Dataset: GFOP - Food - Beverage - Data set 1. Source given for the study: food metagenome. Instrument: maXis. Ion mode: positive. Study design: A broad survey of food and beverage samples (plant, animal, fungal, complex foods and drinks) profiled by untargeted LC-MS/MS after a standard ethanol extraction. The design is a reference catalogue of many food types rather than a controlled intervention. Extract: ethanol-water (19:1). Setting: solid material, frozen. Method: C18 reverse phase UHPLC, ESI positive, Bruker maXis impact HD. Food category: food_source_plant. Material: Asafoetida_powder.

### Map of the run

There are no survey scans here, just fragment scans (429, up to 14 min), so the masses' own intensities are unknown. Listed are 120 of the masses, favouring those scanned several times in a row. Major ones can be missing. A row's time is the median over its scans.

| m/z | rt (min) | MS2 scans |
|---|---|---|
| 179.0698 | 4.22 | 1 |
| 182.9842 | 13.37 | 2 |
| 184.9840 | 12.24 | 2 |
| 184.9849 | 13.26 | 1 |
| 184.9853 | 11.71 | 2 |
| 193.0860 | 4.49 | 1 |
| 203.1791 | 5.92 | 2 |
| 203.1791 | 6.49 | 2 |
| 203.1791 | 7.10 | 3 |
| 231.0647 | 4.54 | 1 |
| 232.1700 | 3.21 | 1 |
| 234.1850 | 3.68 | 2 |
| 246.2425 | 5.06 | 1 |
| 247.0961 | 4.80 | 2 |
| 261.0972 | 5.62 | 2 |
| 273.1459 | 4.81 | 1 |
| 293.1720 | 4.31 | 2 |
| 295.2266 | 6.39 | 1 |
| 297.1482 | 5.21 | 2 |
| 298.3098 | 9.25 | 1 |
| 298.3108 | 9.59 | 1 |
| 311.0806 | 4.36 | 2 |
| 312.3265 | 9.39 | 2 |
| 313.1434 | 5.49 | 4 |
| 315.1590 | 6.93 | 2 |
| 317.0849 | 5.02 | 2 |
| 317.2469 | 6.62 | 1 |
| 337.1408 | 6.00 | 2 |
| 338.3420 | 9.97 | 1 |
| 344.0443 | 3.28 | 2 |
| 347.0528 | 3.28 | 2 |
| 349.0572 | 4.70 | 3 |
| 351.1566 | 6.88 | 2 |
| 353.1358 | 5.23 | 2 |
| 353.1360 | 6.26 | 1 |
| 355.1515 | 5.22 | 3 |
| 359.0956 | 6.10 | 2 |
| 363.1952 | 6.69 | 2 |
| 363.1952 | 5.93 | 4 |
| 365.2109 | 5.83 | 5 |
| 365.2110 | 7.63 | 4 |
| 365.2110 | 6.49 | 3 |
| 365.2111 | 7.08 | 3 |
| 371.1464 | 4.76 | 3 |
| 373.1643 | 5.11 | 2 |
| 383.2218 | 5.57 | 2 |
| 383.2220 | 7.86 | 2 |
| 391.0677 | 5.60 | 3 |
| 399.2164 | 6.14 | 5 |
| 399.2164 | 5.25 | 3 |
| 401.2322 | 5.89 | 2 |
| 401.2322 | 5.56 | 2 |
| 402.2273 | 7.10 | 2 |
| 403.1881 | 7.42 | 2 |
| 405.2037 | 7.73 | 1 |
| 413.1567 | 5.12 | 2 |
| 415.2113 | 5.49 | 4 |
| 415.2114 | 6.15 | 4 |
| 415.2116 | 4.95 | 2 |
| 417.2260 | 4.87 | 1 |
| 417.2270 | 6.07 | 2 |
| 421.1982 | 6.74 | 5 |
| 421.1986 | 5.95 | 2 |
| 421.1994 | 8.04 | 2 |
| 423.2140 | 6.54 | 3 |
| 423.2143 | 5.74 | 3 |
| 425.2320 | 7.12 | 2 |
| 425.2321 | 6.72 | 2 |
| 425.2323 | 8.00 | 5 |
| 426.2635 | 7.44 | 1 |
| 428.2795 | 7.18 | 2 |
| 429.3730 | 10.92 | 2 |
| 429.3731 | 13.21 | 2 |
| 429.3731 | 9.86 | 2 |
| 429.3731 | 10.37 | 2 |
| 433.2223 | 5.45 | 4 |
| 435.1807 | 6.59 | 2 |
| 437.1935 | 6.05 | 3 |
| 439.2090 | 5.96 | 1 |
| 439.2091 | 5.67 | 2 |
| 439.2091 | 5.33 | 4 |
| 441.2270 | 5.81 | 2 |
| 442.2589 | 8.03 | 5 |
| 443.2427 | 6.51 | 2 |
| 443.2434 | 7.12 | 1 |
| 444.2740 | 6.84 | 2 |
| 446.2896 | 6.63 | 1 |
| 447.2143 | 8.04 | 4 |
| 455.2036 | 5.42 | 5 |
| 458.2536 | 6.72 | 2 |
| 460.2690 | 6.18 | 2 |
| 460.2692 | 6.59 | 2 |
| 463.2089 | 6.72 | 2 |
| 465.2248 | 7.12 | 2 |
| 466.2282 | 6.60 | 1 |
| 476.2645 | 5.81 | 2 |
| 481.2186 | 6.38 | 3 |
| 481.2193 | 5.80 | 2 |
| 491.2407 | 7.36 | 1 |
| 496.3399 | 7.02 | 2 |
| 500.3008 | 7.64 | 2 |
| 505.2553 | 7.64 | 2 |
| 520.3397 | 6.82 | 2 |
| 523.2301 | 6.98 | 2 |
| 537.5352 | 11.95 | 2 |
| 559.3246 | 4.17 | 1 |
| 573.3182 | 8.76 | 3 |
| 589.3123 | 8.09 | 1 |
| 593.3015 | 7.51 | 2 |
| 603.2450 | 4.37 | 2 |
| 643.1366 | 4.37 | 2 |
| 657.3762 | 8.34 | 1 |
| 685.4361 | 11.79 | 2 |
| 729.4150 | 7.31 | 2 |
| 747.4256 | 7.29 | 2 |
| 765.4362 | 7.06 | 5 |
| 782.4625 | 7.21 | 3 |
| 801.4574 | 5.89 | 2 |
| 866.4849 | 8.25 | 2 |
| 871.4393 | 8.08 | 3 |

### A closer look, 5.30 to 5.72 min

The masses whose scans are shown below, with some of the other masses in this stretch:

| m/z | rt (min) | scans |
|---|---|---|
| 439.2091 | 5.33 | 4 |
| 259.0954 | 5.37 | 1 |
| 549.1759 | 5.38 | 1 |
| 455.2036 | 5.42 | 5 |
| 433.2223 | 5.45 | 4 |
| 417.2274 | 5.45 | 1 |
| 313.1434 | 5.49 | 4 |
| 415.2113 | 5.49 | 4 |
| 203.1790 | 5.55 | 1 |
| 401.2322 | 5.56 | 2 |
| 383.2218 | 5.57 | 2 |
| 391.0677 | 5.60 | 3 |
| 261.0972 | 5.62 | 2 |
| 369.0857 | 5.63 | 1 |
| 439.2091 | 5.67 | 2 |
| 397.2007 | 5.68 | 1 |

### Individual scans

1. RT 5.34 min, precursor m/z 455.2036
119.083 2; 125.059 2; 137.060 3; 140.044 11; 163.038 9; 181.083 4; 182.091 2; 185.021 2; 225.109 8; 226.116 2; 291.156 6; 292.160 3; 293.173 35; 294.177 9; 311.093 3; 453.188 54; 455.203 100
Ion formula probably C24H32NaO7+.

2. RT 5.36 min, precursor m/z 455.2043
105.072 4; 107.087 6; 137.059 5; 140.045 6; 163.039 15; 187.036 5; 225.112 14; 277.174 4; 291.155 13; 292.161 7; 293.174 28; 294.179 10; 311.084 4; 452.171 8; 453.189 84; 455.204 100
Ion formula probably C24H32NaO7+.

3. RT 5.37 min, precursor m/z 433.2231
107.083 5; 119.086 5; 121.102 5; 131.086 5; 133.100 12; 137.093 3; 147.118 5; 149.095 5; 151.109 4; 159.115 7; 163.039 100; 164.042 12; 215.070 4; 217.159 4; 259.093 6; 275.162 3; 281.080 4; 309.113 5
Ion formula C24H33O7+; adduct and structure open. A better scan would help confirm this.
Peak formulas, by exact mass:
  217.159 = C15H21O+
  149.095 = C10H13O+
  121.102 = C9H13+
  119.086 = C9H11+

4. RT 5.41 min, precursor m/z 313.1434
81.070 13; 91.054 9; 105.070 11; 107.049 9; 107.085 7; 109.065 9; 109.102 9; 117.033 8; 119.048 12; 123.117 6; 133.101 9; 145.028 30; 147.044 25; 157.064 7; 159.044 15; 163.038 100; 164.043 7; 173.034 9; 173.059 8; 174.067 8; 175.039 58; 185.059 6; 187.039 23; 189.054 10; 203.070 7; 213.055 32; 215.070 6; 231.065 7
Ion formula C19H21O4+; adduct and structure open.
Peak formulas, by exact mass:
  231.065 = C13H11O4+
  215.070 = C13H11O3+
  213.055 = C13H9O3+
  203.070 = C12H11O3+
  189.054 = C11H9O3+
  187.039 = C11H7O3+
  185.059 = C12H9O2+
  175.039 = C10H7O3+
  173.059 = C11H9O2+
  159.044 = C10H7O2+
  157.064 = C11H9O+
  147.044 = C9H7O2+
  145.028 = C9H5O2+
  123.117 = C9H15+
  119.048 = C8H7O+
  117.033 = C8H5O+
  109.102 = C8H13+
  109.065 = C7H9O+
  107.085 = C8H11+
  107.049 = C7H7O+
  105.070 = C8H9+
  91.054 = C7H7+
  81.070 = C6H9+

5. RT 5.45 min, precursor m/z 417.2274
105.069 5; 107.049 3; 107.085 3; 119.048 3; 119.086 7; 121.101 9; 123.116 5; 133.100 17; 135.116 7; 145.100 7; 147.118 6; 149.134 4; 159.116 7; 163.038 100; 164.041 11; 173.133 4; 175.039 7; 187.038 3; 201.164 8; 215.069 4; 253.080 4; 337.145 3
Ion C24H33O6+, likely [M+H]+ of C24H32O6; structure open.
Peak formulas, by exact mass:
  201.164 = C15H21+
  175.039 = C10H7O3+
  173.133 = C13H17+
  159.116 = C12H15+
  145.100 = C11H13+
  135.116 = C10H15+
  123.116 = C9H15+
  121.101 = C9H13+
  119.086 = C9H11+
  105.069 = C8H9+
Structure candidates for C24H32O6 [M+H]+, most likely first:
  CC(=CCOc1ccc2ccc(=O)oc2c1)CC=CC(C)(O)CCC(O)C(C)(C)O: 13%
  CC(=CC(O)CC(C)=CCOc1ccc2ccc(=O)oc2c1)CCC(O)C(C)(C)O (in silico): 4%
  other: 83%

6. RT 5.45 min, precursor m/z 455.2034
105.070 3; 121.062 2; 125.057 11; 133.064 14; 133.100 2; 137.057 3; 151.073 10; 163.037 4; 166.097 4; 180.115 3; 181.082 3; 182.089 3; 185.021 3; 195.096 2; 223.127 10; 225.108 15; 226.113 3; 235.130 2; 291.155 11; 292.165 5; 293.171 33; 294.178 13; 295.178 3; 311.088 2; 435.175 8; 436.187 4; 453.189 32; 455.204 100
Ion C24H32NaO7+, likely [M+Na]+ of C24H32O7; structure open.

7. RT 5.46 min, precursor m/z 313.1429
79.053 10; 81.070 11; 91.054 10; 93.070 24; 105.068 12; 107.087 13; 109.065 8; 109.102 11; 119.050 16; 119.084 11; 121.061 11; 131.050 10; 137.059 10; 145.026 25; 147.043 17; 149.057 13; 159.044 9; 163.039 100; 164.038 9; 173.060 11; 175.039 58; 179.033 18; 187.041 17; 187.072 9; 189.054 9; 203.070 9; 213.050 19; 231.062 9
Ion formula probably C19H21O4+. A better scan would help confirm this.
Peak formulas, by exact mass:
  203.070 = C12H11O3+
  189.054 = C11H9O3+
  179.033 = C9H7O4+
  175.039 = C10H7O3+
  173.060 = C11H9O2+
  159.044 = C10H7O2+
  137.059 = C8H9O2+
  119.050 = C8H7O+
  109.102 = C8H13+
  109.065 = C7H9O+
  93.070 = C7H9+
  91.054 = C7H7+
  81.070 = C6H9+
  79.053 = C6H7+

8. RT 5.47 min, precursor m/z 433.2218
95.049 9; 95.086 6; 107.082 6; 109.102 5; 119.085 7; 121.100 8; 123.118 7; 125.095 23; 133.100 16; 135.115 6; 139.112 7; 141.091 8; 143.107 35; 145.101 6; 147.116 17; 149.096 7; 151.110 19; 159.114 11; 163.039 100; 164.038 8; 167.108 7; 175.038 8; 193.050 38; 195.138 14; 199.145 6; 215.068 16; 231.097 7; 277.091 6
Elutes with scan 6, and the two masses fit one molecule, C24H32O7, as [M+Na]+ there and [M+H]+ here. The ion is then C24H33O7+.
Peak formulas, by exact mass:
  195.138 = C12H19O2+
  193.050 = C10H9O4+
  175.038 = C10H7O3+
  151.110 = C10H15O+
  149.096 = C10H13O+
  147.116 = C11H15+
  145.101 = C11H13+
  143.107 = C8H15O2+
  141.091 = C8H13O2+
  139.112 = C9H15O+
  125.095 = C8H13O+
  121.100 = C9H13+
  119.085 = C9H11+
  95.086 = C7H11+
  95.049 = C6H7O+

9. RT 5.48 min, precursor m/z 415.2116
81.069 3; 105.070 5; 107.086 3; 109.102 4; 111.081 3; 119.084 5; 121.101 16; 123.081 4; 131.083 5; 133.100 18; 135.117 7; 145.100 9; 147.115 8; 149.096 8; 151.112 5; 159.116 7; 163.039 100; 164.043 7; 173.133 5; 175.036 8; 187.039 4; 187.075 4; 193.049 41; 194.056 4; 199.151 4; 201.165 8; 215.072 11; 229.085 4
Ion C24H31O6+, likely [M+H]+ of C24H30O6; structure open.
Peak formulas, by exact mass:
  193.049 = C10H9O4+
  159.116 = C12H15+
  151.112 = C10H15O+
  149.096 = C10H13O+
  145.100 = C11H13+
  135.117 = C10H15+
  121.101 = C9H13+
  105.070 = C8H9+

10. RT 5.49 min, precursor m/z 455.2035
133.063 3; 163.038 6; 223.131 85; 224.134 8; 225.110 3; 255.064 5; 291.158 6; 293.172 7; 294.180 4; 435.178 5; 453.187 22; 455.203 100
Ion formula probably C24H32NaO7+.
Peak formulas, by exact mass:
  455.203 = precursor
  293.172 = C15H26NaO4+
  291.158 = C17H23O4+
  255.064 = C15H11O4+
  223.131 = C11H20NaO3+

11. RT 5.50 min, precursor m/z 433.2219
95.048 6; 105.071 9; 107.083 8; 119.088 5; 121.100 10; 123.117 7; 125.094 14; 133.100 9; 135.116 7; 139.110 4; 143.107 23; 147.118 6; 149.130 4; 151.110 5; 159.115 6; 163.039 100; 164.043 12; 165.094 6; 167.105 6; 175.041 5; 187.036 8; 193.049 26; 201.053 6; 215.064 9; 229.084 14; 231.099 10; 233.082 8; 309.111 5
Appears at about the same time as scan 6, and together they fit one molecule, C24H32O7, as [M+Na]+ there and [M+H]+ here. The ion is then C24H33O7+.
Peak formulas, by exact mass:
  229.084 = C14H13O3+
  193.049 = C10H9O4+
  143.107 = C8H15O2+
  135.116 = C10H15+
  123.117 = C9H15+
  105.071 = C8H9+
  95.048 = C6H7O+

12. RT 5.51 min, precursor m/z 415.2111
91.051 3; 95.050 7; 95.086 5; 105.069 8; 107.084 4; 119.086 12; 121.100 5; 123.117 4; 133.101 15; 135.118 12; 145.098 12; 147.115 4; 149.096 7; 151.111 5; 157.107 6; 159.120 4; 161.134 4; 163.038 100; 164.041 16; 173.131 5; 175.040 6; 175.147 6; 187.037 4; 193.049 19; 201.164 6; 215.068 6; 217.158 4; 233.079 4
Ion formula C24H31O6+; adduct and structure open.
Peak formulas, by exact mass:
  201.164 = C15H21+
  193.049 = C10H9O4+
  175.147 = C13H19+
  173.131 = C13H17+
  151.111 = C10H15O+
  149.096 = C10H13O+
  119.086 = C9H11+
  107.084 = C8H11+
  105.069 = C8H9+
  95.050 = C6H7O+

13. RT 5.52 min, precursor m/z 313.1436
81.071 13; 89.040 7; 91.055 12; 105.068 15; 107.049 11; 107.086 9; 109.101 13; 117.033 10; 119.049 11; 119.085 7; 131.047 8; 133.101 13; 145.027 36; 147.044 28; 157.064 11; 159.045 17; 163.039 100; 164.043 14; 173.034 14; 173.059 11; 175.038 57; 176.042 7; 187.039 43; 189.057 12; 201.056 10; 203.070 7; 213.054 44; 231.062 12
Ion formula C19H21O4+; adduct and structure open.
Peak formulas, by exact mass:
  213.054 = C13H9O3+
  203.070 = C12H11O3+
  187.039 = C11H7O3+
  175.038 = C10H7O3+
  173.059 = C11H9O2+
  157.064 = C11H9O+
  147.044 = C9H7O2+
  145.027 = C9H5O2+
  119.085 = C9H11+
  119.049 = C8H7O+
  117.033 = C8H5O+
  109.101 = C8H13+
  107.086 = C8H11+
  107.049 = C7H7O+
  91.055 = C7H7+

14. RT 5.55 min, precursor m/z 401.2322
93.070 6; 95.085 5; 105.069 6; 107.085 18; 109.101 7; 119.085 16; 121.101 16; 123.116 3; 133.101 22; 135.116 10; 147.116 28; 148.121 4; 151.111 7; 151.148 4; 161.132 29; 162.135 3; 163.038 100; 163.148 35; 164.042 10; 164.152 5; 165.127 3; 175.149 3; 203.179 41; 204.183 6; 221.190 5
[M+H]+, C24H32O5, CC1(O)CCC2C(C)(C)C(O)CCC2(C)C1COc1ccc2ccc(=O)oc2c1, 7-[(2,6-dihydroxy-2,5,5,8a-tetramethyl-3,4,4a,6,7,8-hexahydro-1H-naphthalen-1-yl)methoxy]chromen-2-one [level 2].
Peak formulas, by exact mass:
  221.190 = C15H25O+
  203.179 = C15H23+
  163.148 = C12H19+
  161.132 = C12H17+
  151.148 = C11H19+
  151.111 = C10H15O+
  147.116 = C11H15+
  135.116 = C10H15+
  123.116 = C9H15+
  121.101 = C9H13+
  119.085 = C9H11+
  109.101 = C8H13+
  107.085 = C8H11+
  105.069 = C8H9+
  95.085 = C7H11+
  93.070 = C7H9+

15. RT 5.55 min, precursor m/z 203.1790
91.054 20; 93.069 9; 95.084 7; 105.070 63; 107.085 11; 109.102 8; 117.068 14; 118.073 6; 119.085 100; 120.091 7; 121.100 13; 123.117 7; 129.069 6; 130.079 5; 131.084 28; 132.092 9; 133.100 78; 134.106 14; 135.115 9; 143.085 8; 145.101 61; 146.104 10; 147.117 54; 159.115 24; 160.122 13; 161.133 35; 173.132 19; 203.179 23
Ion formula C15H23+; adduct and structure open.
Peak formulas, by exact mass:
  203.179 = precursor
  173.132 = C13H17+
  161.133 = C12H17+
  147.117 = C11H15+
  145.101 = C11H13+
  123.117 = C9H15+
  121.100 = C9H13+
  119.085 = C9H11+
  109.102 = C8H13+
  107.085 = C8H11+
  105.070 = C8H9+
  93.069 = C7H9+
  91.054 = C7H7+

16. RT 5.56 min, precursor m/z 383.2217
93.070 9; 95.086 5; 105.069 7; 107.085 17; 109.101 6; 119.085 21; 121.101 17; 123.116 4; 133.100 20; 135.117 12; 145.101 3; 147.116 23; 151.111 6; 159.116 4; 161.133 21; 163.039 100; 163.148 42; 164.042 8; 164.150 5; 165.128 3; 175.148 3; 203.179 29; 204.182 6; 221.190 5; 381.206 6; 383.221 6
Comes out with scan 14, and together they fit one molecule, C24H32O5, as [M+H]+ there and [M+H-H2O]+ here. Without that clue: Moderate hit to 7-[(6-hydroxy-5,5,8a-trimethyl-2-methylidene-3,4,4a,6,7,8-hexahydro-1H-naphthalen-1-yl)methoxy]chromen-2-one, c1cc2ccc(=O)oc2cc1OCC1C(=C)CCC2C(C)(C)C(O)CCC12C; C24H30O4 as [M+H]+. The formula is firmer than the structure. The isomer 7-[(6-hydroxy-2,5,5,8a-tetramethyl-1,4,4a,6,7,8-hexahydronaphthalen-1-yl)methoxy]chromen-2-one (CC1=CCC2C(C)(C)C(O)CCC2(C)C1COc1ccc2ccc(=O)oc2c1) fits about as well.
Peak formulas, by exact mass:
  383.221 = precursor
  203.179 = C15H23+
  175.148 = C13H19+
  163.148 = C12H19+
  161.133 = C12H17+
  159.116 = C12H15+
  147.116 = C11H15+
  145.101 = C11H13+
  135.117 = C10H15+
  123.116 = C9H15+
  121.101 = C9H13+
  119.085 = C9H11+
  109.101 = C8H13+
  107.085 = C8H11+
  105.069 = C8H9+
  95.086 = C7H11+
  93.070 = C7H9+

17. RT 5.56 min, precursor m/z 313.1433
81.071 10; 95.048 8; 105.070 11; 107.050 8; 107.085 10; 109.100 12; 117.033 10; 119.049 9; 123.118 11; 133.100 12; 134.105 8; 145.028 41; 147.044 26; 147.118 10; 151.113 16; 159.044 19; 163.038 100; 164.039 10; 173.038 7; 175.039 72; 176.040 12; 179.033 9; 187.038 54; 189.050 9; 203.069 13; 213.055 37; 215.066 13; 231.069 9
Ion formula C19H21O4+; adduct and structure open.
Peak formulas, by exact mass:
  213.055 = C13H9O3+
  203.069 = C12H11O3+
  187.038 = C11H7O3+
  179.033 = C9H7O4+
  175.039 = C10H7O3+
  159.044 = C10H7O2+
  147.044 = C9H7O2+
  145.028 = C9H5O2+
  119.049 = C8H7O+
  117.033 = C8H5O+
  109.100 = C8H13+
  107.085 = C8H11+
  105.070 = C8H9+
  95.048 = C6H7O+

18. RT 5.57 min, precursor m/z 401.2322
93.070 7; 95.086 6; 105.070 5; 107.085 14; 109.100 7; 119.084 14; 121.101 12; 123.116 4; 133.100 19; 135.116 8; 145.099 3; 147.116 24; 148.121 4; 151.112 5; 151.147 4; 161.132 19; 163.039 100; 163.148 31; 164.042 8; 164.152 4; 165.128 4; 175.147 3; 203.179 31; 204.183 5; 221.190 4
Putatively 7-[(2,6-dihydroxy-2,5,5,8a-tetramethyl-3,4,4a,6,7,8-hexahydro-1H-naphthalen-1-yl)methoxy]chromen-2-one (C24H32O5, [M+H]+): CC1(O)CCC2C(C)(C)C(O)CCC2(C)C1COc1ccc2ccc(=O)oc2c1.
Peak formulas, by exact mass:
  221.190 = C15H25O+
  203.179 = C15H23+
  163.148 = C12H19+
  161.132 = C12H17+
  151.112 = C10H15O+
  147.116 = C11H15+
  135.116 = C10H15+
  123.116 = C9H15+
  121.101 = C9H13+
  119.084 = C9H11+
  109.100 = C8H13+
  107.085 = C8H11+
  105.070 = C8H9+
  95.086 = C7H11+
  93.070 = C7H9+

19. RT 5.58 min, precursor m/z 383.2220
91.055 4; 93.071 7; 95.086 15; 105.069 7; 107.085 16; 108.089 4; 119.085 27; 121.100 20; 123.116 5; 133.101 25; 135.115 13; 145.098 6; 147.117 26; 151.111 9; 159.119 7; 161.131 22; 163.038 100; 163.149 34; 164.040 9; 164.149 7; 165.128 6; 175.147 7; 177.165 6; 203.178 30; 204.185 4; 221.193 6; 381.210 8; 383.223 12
Comes out with scan 14, and together they fit one molecule, C24H32O5, as [M+H]+ there and [M+H-H2O]+ here. Going by this scan only: Likely C=C1CCC2C(C)(C)C(O)CCC2(C)C1COc1ccc2ccc(=O)oc2c1 or a close isomer (C24H30O4, [M+H]+).
Peak formulas, by exact mass:
  383.223 = precursor
  175.147 = C13H19+
  165.128 = C11H17O+
  151.111 = C10H15O+
  147.117 = C11H15+
  123.116 = C9H15+
  121.100 = C9H13+
  119.085 = C9H11+
  107.085 = C8H11+
  105.069 = C8H9+
  95.086 = C7H11+
  93.071 = C7H9+
  91.055 = C7H7+
Structure candidates for C24H30O4 [M+H]+, most likely first:
  C=C1CCC2C(C)(C)C(O)CCC2(C)C1COc1ccc2ccc(=O)oc2c1: 17%
  Farnesiferol B, C=C1CCC(O)C(C)(C)C1CCC(C)=CCOc1ccc2ccc(=O)oc2c1: 15%
  C=C1CC(C)(C)C2CC(O)CCC2(C)C1COc1ccc2ccc(=O)oc2c1: 7%
  CC1=CC2C(C)(C)CC(O)CC2(C)CC1COc1ccc2ccc(=O)oc2c1: 4%
  CC1=CCC2C(CCC(O)C2(C)C)C1(C)COc1ccc2ccc(=O)oc2c1: 4%
  other: 53%

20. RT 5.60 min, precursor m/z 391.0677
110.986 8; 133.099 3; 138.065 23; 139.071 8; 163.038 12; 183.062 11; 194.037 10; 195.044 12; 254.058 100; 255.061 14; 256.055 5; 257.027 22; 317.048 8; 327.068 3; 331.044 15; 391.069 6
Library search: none. Formula candidates: C14H14F3N4O4S+ 0.09.

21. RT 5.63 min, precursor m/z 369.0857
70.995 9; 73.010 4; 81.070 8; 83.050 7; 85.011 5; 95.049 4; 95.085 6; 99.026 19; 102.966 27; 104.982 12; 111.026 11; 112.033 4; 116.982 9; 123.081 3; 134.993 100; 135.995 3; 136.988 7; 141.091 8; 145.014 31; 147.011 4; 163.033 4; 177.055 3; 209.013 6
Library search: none. Formula candidates: C17H22ClN2OS2+ 0.16. By mass alone: 141.091 C8H13O2+, 95.085 C7H11+.

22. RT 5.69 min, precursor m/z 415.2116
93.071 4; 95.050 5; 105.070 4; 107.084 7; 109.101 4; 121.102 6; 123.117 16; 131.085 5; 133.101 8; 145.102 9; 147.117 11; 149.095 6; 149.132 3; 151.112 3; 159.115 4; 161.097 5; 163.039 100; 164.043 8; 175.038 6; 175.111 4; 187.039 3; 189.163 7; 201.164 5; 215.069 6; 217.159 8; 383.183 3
Ion formula C24H31O6+; adduct and structure open.
Peak formulas, by exact mass:
  217.159 = C15H21O+
  215.069 = C13H11O3+
  201.164 = C15H21+
  189.163 = C14H21+
  175.111 = C12H15O+
  175.038 = C10H7O3+
  149.095 = C10H13O+
  147.117 = C11H15+
  131.085 = C10H11+
  123.117 = C9H15+
  121.102 = C9H13+
  109.101 = C8H13+
  105.070 = C8H9+
  95.050 = C6H7O+
  93.071 = C7H9+

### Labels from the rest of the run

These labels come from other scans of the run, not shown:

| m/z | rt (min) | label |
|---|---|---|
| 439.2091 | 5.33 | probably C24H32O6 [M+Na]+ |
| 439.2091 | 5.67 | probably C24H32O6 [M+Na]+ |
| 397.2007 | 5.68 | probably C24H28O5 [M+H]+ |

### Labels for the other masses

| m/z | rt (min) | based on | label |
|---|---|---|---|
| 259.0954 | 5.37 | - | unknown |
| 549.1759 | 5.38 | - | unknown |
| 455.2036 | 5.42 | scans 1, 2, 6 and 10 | probably C24H32O7 [M+Na]+ |
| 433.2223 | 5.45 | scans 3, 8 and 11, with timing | probably [M+H]+ of the molecule that gives 455.2036 (C24H32O7) |
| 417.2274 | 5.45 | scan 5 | probably C24H32O6 [M+H]+ |
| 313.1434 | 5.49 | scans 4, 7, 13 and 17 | C19H21O4+ |
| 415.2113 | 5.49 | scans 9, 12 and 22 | probably C24H30O6 [M+H]+ |
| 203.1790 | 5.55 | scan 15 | C15H23+ |
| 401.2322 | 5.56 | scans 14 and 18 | putatively 7-[(2,6-dihydroxy-2,5,5,8a-tetramethyl-3,4,4a,6,7,8-hexahydro-1H-naphthalen-1-yl)methoxy]chromen-2-one, C24H32O5 [M+H]+ |
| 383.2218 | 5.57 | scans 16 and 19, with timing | likely C=C1CCC2C(C)(C)C(O)CCC2(C)C1COc1ccc2ccc(=O)oc2c1 or an isomer, C24H30O4 [M+H]+, though it may just be [M+H-H2O]+ of the molecule that gives 401.2322 (C24H32O5) |
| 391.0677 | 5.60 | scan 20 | unknown |
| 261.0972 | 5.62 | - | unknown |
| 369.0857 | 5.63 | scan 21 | unknown |

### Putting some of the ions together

- At 5.42 min, 2 masses probably come from one molecule, C24H32O7: 455.2036 [M+Na]+ and 433.2223 [M+H]+.